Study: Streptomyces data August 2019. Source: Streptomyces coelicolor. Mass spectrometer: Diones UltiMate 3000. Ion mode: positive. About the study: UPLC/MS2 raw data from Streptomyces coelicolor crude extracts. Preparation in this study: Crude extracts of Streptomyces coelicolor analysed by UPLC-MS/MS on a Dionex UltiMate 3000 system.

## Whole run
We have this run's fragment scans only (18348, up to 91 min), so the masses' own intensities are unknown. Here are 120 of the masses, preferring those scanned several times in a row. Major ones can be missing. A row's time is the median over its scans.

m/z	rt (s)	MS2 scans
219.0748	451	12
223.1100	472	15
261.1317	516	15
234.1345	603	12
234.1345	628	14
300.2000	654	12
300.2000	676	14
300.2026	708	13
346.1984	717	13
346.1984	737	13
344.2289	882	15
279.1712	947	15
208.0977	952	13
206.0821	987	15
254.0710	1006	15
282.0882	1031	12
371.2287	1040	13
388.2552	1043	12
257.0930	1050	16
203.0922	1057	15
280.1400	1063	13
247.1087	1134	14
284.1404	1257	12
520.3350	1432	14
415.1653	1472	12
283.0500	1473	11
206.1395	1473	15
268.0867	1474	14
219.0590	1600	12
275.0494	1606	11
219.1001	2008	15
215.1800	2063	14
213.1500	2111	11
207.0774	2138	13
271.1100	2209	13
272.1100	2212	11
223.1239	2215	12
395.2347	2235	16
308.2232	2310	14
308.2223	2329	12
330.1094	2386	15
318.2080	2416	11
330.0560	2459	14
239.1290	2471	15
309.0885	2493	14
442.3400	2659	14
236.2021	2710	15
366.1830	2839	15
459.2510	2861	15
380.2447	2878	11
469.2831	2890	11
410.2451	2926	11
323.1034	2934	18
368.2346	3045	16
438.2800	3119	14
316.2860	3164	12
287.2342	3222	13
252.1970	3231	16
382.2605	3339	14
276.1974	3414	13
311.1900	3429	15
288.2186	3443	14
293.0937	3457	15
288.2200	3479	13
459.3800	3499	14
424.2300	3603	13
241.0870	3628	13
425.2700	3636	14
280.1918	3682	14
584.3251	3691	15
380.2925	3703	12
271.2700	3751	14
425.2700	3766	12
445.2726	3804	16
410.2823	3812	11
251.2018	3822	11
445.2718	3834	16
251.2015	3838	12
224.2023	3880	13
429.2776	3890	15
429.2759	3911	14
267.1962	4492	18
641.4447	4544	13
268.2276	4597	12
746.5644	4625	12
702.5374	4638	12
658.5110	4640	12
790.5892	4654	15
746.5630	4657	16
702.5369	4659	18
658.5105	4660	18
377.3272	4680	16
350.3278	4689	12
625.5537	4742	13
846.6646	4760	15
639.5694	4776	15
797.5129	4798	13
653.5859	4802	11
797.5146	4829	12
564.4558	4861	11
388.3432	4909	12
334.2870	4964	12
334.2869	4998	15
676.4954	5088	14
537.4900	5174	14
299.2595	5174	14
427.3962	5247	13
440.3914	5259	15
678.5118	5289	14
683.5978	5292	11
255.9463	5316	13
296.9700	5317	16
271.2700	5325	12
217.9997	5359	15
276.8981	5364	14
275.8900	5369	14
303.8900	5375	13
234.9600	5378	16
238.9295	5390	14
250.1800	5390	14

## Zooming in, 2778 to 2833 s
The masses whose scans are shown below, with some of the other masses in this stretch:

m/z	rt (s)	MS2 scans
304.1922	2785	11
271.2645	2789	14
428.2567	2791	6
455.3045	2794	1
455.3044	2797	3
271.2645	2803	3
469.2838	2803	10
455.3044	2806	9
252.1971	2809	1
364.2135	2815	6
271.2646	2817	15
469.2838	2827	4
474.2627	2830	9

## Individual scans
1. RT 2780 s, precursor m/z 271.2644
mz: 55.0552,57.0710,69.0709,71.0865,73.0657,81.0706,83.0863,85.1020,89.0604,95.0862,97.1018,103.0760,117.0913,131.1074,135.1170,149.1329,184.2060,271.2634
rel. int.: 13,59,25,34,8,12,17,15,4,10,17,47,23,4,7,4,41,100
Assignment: Likely formula C17H34O2 ([M+H]+, ion C17H35O2+). (p = 0.97).
Peak assignments:
  55.0552 = C4H7+
  57.0710 = C4H9+
  69.0709 = C5H9+
  71.0865 = C5H11+
  73.0657 = C4H9O+
  81.0706 = C6H9+
  83.0863 = C6H11+
  85.1020 = C6H13+
  95.0862 = C7H11+
  97.1018 = C7H13+
  103.0760 = C5H11O2+
  117.0913 = C6H13O2+
  131.1074 = C7H15O2+
  135.1170 = C10H15+
  149.1329 = C11H17+
  271.2634 = C17H35O2+ precursor
Structure candidates for C17H34O2 [M+H]+, most likely first:
  Methyl hexadecanoate, CCCCCCCCCCCCCCCC(=O)OC: 38%
  none of these: 62%

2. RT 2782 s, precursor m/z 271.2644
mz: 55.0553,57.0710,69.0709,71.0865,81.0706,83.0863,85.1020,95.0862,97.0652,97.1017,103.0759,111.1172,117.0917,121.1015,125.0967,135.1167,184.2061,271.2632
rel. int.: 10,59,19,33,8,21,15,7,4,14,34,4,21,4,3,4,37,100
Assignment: Likely formula C17H34O2 ([M+H]+, ion C17H35O2+). (p = 0.97). Likely class: Fatty Acyls.
Peak assignments:
  55.0553 = C4H7+
  57.0710 = C4H9+
  69.0709 = C5H9+
  71.0865 = C5H11+
  81.0706 = C6H9+
  83.0863 = C6H11+
  85.1020 = C6H13+
  95.0862 = C7H11+
  97.0652 = C6H9O+
  97.1017 = C7H13+
  103.0759 = C5H11O2+
  111.1172 = C8H15+
  117.0917 = C6H13O2+
  121.1015 = C9H13+
  125.0967 = C8H13O+
  135.1167 = C10H15+
  271.2632 = C17H35O2+ precursor
Structure candidates for C17H34O2 [M+H]+, most likely first:
  Methyl hexadecanoate, CCCCCCCCCCCCCCCC(=O)OC: 38%
  none of these: 62%

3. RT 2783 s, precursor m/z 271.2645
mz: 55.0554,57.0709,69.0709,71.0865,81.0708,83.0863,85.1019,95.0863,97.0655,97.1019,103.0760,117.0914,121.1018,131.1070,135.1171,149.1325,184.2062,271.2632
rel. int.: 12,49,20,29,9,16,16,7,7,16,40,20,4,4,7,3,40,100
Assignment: Likely formula C17H34O2 ([M+H]+, ion C17H35O2+). (p = 0.97).
Peak assignments:
  55.0554 = C4H7+
  57.0709 = C4H9+
  69.0709 = C5H9+
  71.0865 = C5H11+
  81.0708 = C6H9+
  83.0863 = C6H11+
  85.1019 = C6H13+
  95.0863 = C7H11+
  97.0655 = C6H9O+
  97.1019 = C7H13+
  103.0760 = C5H11O2+
  117.0914 = C6H13O2+
  121.1018 = C9H13+
  131.1070 = C7H15O2+
  135.1171 = C10H15+
  149.1325 = C11H17+
  271.2632 = C17H35O2+ precursor
Structure candidates for C17H34O2 [M+H]+, most likely first:
  Methyl hexadecanoate, CCCCCCCCCCCCCCCC(=O)OC: 38%
  none of these: 62%

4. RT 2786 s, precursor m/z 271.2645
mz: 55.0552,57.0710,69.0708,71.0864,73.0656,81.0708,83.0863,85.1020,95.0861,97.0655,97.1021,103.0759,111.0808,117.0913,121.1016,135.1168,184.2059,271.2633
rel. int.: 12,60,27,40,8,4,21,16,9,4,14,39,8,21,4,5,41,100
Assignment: Likely formula C17H34O2 ([M+H]+, ion C17H35O2+). (p = 0.97).
Peak assignments:
  55.0552 = C4H7+
  57.0710 = C4H9+
  69.0708 = C5H9+
  71.0864 = C5H11+
  73.0656 = C4H9O+
  81.0708 = C6H9+
  83.0863 = C6H11+
  85.1020 = C6H13+
  95.0861 = C7H11+
  97.0655 = C6H9O+
  97.1021 = C7H13+
  103.0759 = C5H11O2+
  111.0808 = C7H11O+
  117.0913 = C6H13O2+
  121.1016 = C9H13+
  135.1168 = C10H15+
  271.2633 = C17H35O2+ precursor
Structure candidates for C17H34O2 [M+H]+, most likely first:
  Methyl hexadecanoate, CCCCCCCCCCCCCCCC(=O)OC: 38%
  none of these: 62%

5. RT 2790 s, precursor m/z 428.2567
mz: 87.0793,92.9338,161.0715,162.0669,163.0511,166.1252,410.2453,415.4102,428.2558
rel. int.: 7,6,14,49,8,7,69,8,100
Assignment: The ion is C24H34N3O4+. (p = 0.97).
Peak assignments:
  161.0715 = C9H9N2O+
  162.0669 = C8H8N3O+
  163.0511 = C8H7N2O2+
  410.2453 = C24H32N3O3+ (loss of H2O)
  428.2558 = C24H34N3O4+ precursor

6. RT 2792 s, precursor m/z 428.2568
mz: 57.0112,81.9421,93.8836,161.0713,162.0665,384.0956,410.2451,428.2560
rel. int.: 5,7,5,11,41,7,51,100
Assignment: The ion is C24H34N3O4+. (p = 0.97).
Peak assignments:
  161.0713 = C9H9N2O+
  162.0665 = C8H8N3O+
  410.2451 = C24H32N3O3+ (loss of H2O)
  428.2560 = C24H34N3O4+ precursor

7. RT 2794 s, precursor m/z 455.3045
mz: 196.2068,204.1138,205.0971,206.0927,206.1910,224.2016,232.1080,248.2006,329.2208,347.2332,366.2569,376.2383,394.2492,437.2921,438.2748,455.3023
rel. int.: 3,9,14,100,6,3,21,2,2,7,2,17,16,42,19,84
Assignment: The ion is C26H39N4O3+. (p = 0.90).
Peak assignments:
  204.1138 = C11H14N3O+
  206.0927 = C10H12N3O2+
  206.1910 = C14H24N+
  437.2921 = C26H37N4O2+ (loss of H2O)
  455.3023 = C26H39N4O3+ precursor

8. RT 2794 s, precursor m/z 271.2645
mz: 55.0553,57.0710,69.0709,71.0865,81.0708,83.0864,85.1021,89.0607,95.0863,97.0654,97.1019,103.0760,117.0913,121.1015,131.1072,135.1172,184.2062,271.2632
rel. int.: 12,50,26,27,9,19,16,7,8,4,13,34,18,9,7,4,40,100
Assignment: Likely formula C17H34O2 ([M+H]+, ion C17H35O2+). (p = 0.97). Likely class: Fatty Acyls.
Peak assignments:
  55.0553 = C4H7+
  57.0710 = C4H9+
  69.0709 = C5H9+
  71.0865 = C5H11+
  81.0708 = C6H9+
  83.0864 = C6H11+
  85.1021 = C6H13+
  95.0863 = C7H11+
  97.0654 = C6H9O+
  97.1019 = C7H13+
  103.0760 = C5H11O2+
  117.0913 = C6H13O2+
  121.1015 = C9H13+
  131.1072 = C7H15O2+
  135.1172 = C10H15+
  271.2632 = C17H35O2+ precursor
Structure candidates for C17H34O2 [M+H]+, most likely first:
  Methyl hexadecanoate, CCCCCCCCCCCCCCCC(=O)OC: 38%
  none of these: 62%

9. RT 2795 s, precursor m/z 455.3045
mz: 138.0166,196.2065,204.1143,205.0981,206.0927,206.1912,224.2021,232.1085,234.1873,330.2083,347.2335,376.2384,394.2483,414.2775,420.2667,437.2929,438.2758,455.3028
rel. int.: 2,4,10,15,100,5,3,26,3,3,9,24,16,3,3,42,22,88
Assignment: The ion is C26H39N4O3+. (p = 0.90).
Peak assignments:
  204.1143 = C11H14N3O+
  205.0981 = C11H13N2O2+
  206.0927 = C10H12N3O2+
  206.1912 = C14H24N+
  232.1085 = C12H14N3O2+
  437.2929 = C26H37N4O2+ (loss of H2O)
  455.3028 = C26H39N4O3+ precursor

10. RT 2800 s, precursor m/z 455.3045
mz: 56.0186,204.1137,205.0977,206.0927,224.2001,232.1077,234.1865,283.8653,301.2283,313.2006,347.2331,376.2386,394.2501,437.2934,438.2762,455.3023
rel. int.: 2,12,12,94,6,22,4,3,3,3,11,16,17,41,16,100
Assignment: The ion is C26H39N4O3+. (p = 0.90).
Peak assignments:
  204.1137 = C11H14N3O+
  205.0977 = C11H13N2O2+
  206.0927 = C10H12N3O2+
  234.1865 = C15H24NO+
  394.2501 = C24H32N3O2+ (loss of C2H7NO)
  437.2934 = C26H37N4O2+ (loss of H2O)
  438.2762 = C26H36N3O3+ (loss of NH3)
  455.3023 = C26H39N4O3+ precursor

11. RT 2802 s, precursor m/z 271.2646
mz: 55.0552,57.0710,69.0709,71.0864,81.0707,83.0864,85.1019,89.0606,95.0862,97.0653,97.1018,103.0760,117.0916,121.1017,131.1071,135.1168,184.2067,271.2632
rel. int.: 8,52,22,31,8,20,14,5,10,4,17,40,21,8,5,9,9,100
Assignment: Likely formula C17H34O2 ([M+H]+, ion C17H35O2+). (p = 0.98). Likely class: Fatty Acyls.
Peak assignments:
  55.0552 = C4H7+
  57.0710 = C4H9+
  69.0709 = C5H9+
  71.0864 = C5H11+
  81.0707 = C6H9+
  83.0864 = C6H11+
  85.1019 = C6H13+
  95.0862 = C7H11+
  97.0653 = C6H9O+
  97.1018 = C7H13+
  103.0760 = C5H11O2+
  117.0916 = C6H13O2+
  121.1017 = C9H13+
  131.1071 = C7H15O2+
  135.1168 = C10H15+
  271.2632 = C17H35O2+ precursor
Structure candidates for C17H34O2 [M+H]+, most likely first:
  Methyl hexadecanoate, CCCCCCCCCCCCCCCC(=O)OC: 38%
  none of these: 62%

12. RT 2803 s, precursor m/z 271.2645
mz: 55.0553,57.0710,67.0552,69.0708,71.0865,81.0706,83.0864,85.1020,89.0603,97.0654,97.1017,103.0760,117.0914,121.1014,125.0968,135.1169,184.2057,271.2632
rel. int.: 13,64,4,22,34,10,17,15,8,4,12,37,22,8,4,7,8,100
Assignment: Likely formula C17H34O2 ([M+H]+, ion C17H35O2+). (p = 0.99).
Peak assignments:
  55.0553 = C4H7+
  57.0710 = C4H9+
  67.0552 = C5H7+
  69.0708 = C5H9+
  71.0865 = C5H11+
  81.0706 = C6H9+
  83.0864 = C6H11+
  85.1020 = C6H13+
  97.0654 = C6H9O+
  97.1017 = C7H13+
  103.0760 = C5H11O2+
  117.0914 = C6H13O2+
  121.1014 = C9H13+
  125.0968 = C8H13O+
  135.1169 = C10H15+
  271.2632 = C17H35O2+ precursor
Structure candidates for C17H34O2 [M+H]+, most likely first:
  Methyl hexadecanoate, CCCCCCCCCCCCCCCC(=O)OC: 38%
  none of these: 62%

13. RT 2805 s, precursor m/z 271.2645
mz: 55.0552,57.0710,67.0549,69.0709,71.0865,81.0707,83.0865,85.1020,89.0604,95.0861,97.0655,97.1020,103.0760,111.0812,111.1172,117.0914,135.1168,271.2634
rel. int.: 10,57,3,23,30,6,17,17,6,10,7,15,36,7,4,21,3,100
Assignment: Likely formula C17H34O2 ([M+H]+, ion C17H35O2+). (p = 0.99).
Peak assignments:
  55.0552 = C4H7+
  57.0710 = C4H9+
  67.0549 = C5H7+
  69.0709 = C5H9+
  71.0865 = C5H11+
  81.0707 = C6H9+
  83.0865 = C6H11+
  85.1020 = C6H13+
  95.0861 = C7H11+
  97.0655 = C6H9O+
  97.1020 = C7H13+
  103.0760 = C5H11O2+
  111.0812 = C7H11O+
  111.1172 = C8H15+
  117.0914 = C6H13O2+
  135.1168 = C10H15+
  271.2634 = C17H35O2+ precursor
Structure candidates for C17H34O2 [M+H]+, most likely first:
  Methyl hexadecanoate, CCCCCCCCCCCCCCCC(=O)OC: 38%
  none of these: 62%

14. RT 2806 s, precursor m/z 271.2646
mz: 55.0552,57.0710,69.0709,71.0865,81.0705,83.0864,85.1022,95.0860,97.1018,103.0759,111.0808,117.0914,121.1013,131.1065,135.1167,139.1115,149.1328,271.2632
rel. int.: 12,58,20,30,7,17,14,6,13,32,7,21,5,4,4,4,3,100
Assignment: Likely formula C17H34O2 ([M+H]+, ion C17H35O2+). (p = 0.99).
Peak assignments:
  55.0552 = C4H7+
  57.0710 = C4H9+
  69.0709 = C5H9+
  71.0865 = C5H11+
  81.0705 = C6H9+
  83.0864 = C6H11+
  85.1022 = C6H13+
  95.0860 = C7H11+
  97.1018 = C7H13+
  103.0759 = C5H11O2+
  111.0808 = C7H11O+
  117.0914 = C6H13O2+
  121.1013 = C9H13+
  131.1065 = C7H15O2+
  135.1167 = C10H15+
  149.1328 = C11H17+
  271.2632 = C17H35O2+ precursor
Structure candidates for C17H34O2 [M+H]+, most likely first:
  Methyl hexadecanoate, CCCCCCCCCCCCCCCC(=O)OC: 38%
  none of these: 62%

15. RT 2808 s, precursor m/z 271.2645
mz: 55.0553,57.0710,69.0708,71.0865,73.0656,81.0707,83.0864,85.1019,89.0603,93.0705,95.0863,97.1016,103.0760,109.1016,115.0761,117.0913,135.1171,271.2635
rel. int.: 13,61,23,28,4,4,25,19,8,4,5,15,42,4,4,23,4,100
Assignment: Likely formula C17H34O2 ([M+H]+, ion C17H35O2+). (p = 0.99).
Peak assignments:
  55.0553 = C4H7+
  57.0710 = C4H9+
  69.0708 = C5H9+
  71.0865 = C5H11+
  73.0656 = C4H9O+
  81.0707 = C6H9+
  83.0864 = C6H11+
  85.1019 = C6H13+
  93.0705 = C7H9+
  95.0863 = C7H11+
  97.1016 = C7H13+
  103.0760 = C5H11O2+
  109.1016 = C8H13+
  115.0761 = C6H11O2+
  117.0913 = C6H13O2+
  135.1171 = C10H15+
  271.2635 = C17H35O2+ precursor
Structure candidates for C17H34O2 [M+H]+, most likely first:
  Methyl hexadecanoate, CCCCCCCCCCCCCCCC(=O)OC: 38%
  none of these: 62%

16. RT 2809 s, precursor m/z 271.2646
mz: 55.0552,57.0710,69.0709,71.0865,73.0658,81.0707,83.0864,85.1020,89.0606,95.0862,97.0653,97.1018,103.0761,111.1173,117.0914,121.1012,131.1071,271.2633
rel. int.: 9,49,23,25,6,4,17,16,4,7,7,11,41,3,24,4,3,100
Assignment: Likely formula C17H34O2 ([M+H]+, ion C17H35O2+). (p = 0.99).
Peak assignments:
  55.0552 = C4H7+
  57.0710 = C4H9+
  69.0709 = C5H9+
  71.0865 = C5H11+
  73.0658 = C4H9O+
  81.0707 = C6H9+
  83.0864 = C6H11+
  85.1020 = C6H13+
  95.0862 = C7H11+
  97.0653 = C6H9O+
  97.1018 = C7H13+
  103.0761 = C5H11O2+
  111.1173 = C8H15+
  117.0914 = C6H13O2+
  121.1012 = C9H13+
  131.1071 = C7H15O2+
  271.2633 = C17H35O2+ precursor
Structure candidates for C17H34O2 [M+H]+, most likely first:
  Methyl hexadecanoate, CCCCCCCCCCCCCCCC(=O)OC: 38%
  none of these: 62%

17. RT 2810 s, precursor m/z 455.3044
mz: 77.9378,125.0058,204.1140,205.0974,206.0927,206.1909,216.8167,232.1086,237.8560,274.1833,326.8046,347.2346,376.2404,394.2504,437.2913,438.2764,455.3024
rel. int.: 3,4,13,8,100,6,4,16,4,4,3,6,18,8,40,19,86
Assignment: The ion is C26H39N4O3+. (p = 0.90).
Peak assignments:
  204.1140 = C11H14N3O+
  205.0974 = C11H13N2O2+
  206.0927 = C10H12N3O2+
  206.1909 = C14H24N+
  232.1086 = C12H14N3O2+
  347.2346 = C20H31N2O3+
  376.2404 = C24H30N3O+
  394.2504 = C24H32N3O2+ (loss of C2H7NO)
  438.2764 = C26H36N3O3+ (loss of NH3)
  455.3024 = C26H39N4O3+ precursor

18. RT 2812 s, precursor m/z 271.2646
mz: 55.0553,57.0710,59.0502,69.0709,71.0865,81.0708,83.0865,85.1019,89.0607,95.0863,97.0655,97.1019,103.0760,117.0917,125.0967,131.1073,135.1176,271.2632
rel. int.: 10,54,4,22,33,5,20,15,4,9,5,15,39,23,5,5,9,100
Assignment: Likely formula C17H34O2 ([M+H]+, ion C17H35O2+). (p = 0.99). Likely class: Fatty Acyls.
Peak assignments:
  55.0553 = C4H7+
  57.0710 = C4H9+
  59.0502 = C3H7O+
  69.0709 = C5H9+
  71.0865 = C5H11+
  81.0708 = C6H9+
  83.0865 = C6H11+
  85.1019 = C6H13+
  95.0863 = C7H11+
  97.0655 = C6H9O+
  97.1019 = C7H13+
  103.0760 = C5H11O2+
  117.0917 = C6H13O2+
  125.0967 = C8H13O+
  131.1073 = C7H15O2+
  135.1176 = C10H15+
  271.2632 = C17H35O2+ precursor
Structure candidates for C17H34O2 [M+H]+, most likely first:
  Methyl hexadecanoate, CCCCCCCCCCCCCCCC(=O)OC: 38%
  none of these: 62%

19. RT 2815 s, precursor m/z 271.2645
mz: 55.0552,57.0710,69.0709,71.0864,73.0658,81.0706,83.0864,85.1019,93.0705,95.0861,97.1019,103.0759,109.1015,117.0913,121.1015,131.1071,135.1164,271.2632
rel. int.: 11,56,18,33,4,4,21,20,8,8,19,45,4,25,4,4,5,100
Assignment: Likely formula C17H34O2 ([M+H]+, ion C17H35O2+). (p = 0.98).
Peak assignments:
  55.0552 = C4H7+
  57.0710 = C4H9+
  69.0709 = C5H9+
  71.0864 = C5H11+
  73.0658 = C4H9O+
  81.0706 = C6H9+
  83.0864 = C6H11+
  85.1019 = C6H13+
  93.0705 = C7H9+
  95.0861 = C7H11+
  97.1019 = C7H13+
  103.0759 = C5H11O2+
  109.1015 = C8H13+
  117.0913 = C6H13O2+
  121.1015 = C9H13+
  131.1071 = C7H15O2+
  271.2632 = C17H35O2+ precursor
Structure candidates for C17H34O2 [M+H]+, most likely first:
  Methyl hexadecanoate, CCCCCCCCCCCCCCCC(=O)OC: 38%
  none of these: 62%

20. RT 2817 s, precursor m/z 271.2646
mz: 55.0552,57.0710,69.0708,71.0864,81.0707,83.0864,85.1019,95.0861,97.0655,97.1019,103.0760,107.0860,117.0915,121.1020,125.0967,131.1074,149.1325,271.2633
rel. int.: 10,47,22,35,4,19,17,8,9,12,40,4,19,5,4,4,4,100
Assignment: Likely formula C17H34O2 ([M+H]+, ion C17H35O2+). (p = 0.99).
Peak assignments:
  55.0552 = C4H7+
  57.0710 = C4H9+
  69.0708 = C5H9+
  71.0864 = C5H11+
  81.0707 = C6H9+
  83.0864 = C6H11+
  85.1019 = C6H13+
  95.0861 = C7H11+
  97.0655 = C6H9O+
  97.1019 = C7H13+
  103.0760 = C5H11O2+
  107.0860 = C8H11+
  117.0915 = C6H13O2+
  121.1020 = C9H13+
  125.0967 = C8H13O+
  131.1074 = C7H15O2+
  149.1325 = C11H17+
  271.2633 = C17H35O2+ precursor
Structure candidates for C17H34O2 [M+H]+, most likely first:
  Methyl hexadecanoate, CCCCCCCCCCCCCCCC(=O)OC: 38%
  none of these: 62%

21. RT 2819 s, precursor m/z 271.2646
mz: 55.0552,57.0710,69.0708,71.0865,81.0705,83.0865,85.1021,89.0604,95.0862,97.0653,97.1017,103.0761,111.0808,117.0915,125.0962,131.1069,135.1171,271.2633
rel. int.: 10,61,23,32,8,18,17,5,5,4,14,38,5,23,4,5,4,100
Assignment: Likely formula C17H34O2 ([M+H]+, ion C17H35O2+). (p = 0.98). Likely class: Fatty Acyls.
Peak assignments:
  55.0552 = C4H7+
  57.0710 = C4H9+
  69.0708 = C5H9+
  71.0865 = C5H11+
  81.0705 = C6H9+
  83.0865 = C6H11+
  85.1021 = C6H13+
  95.0862 = C7H11+
  97.0653 = C6H9O+
  97.1017 = C7H13+
  103.0761 = C5H11O2+
  111.0808 = C7H11O+
  117.0915 = C6H13O2+
  125.0962 = C8H13O+
  131.1069 = C7H15O2+
  135.1171 = C10H15+
  271.2633 = C17H35O2+ precursor
Structure candidates for C17H34O2 [M+H]+, most likely first:
  Methyl hexadecanoate, CCCCCCCCCCCCCCCC(=O)OC: 38%
  none of these: 62%

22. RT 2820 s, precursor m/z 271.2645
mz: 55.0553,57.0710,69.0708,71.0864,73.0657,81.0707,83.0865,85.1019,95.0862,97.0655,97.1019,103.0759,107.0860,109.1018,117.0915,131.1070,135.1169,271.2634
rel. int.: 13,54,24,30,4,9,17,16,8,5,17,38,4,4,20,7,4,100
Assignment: Likely formula C17H34O2 ([M+H]+, ion C17H35O2+). (p = 0.99).
Peak assignments:
  55.0553 = C4H7+
  57.0710 = C4H9+
  69.0708 = C5H9+
  71.0864 = C5H11+
  73.0657 = C4H9O+
  81.0707 = C6H9+
  83.0865 = C6H11+
  85.1019 = C6H13+
  95.0862 = C7H11+
  97.0655 = C6H9O+
  97.1019 = C7H13+
  103.0759 = C5H11O2+
  107.0860 = C8H11+
  109.1018 = C8H13+
  117.0915 = C6H13O2+
  131.1070 = C7H15O2+
  135.1169 = C10H15+
  271.2634 = C17H35O2+ precursor
Structure candidates for C17H34O2 [M+H]+, most likely first:
  Methyl hexadecanoate, CCCCCCCCCCCCCCCC(=O)OC: 38%
  none of these: 62%

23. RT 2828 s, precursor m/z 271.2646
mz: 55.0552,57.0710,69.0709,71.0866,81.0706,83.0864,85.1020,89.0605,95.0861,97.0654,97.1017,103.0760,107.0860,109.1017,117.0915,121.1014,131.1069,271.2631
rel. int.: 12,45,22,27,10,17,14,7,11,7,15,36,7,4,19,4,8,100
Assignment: Small ions: 117.0915 C6H13O2+, 103.0760 C5H11O2+, 97.1017 C7H13+, 89.0605 C4H9O2+, 85.1020 C6H13+, 83.0864 C6H11+, 71.0866 C5H11+, 69.0709 C5H9+, 55.0552 C4H7+.

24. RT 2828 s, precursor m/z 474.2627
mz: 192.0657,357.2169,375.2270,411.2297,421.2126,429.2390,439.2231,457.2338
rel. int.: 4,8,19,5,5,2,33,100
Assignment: Best ion formula, uncertain: C25H36N3O6+.

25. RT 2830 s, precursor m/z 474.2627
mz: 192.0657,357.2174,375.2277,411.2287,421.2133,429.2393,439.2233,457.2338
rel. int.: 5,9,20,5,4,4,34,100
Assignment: Best ion formula, uncertain: C25H36N3O6+.

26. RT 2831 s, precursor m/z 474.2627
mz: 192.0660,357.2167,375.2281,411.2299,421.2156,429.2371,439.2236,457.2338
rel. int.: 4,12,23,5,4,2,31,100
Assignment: Ranked ion formulas (unconfirmed): C21H42NNaO7P+, score 0.37.

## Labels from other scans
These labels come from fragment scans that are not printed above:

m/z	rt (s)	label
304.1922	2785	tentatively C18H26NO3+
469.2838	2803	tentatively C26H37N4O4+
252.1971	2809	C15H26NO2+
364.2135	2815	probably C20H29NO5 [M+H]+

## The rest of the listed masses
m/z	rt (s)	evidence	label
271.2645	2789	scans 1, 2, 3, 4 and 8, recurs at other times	probably C17H34O2 [M+H]+ (perhaps background, or a peak's tail)
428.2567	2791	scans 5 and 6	C24H34N3O4+
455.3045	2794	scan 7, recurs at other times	C26H39N4O3+ (perhaps background, or a peak's tail)
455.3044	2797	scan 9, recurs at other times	C26H39N4O3+ (perhaps background, or a peak's tail)
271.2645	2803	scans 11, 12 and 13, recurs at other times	probably C17H34O2 [M+H]+ (perhaps background, or a peak's tail)
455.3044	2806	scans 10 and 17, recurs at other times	C26H39N4O3+ (perhaps background, or a peak's tail)
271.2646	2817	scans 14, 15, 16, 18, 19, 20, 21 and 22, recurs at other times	probably C17H34O2 [M+H]+ (perhaps background, or a peak's tail)
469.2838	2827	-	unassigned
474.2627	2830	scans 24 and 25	tentatively C25H36N3O6+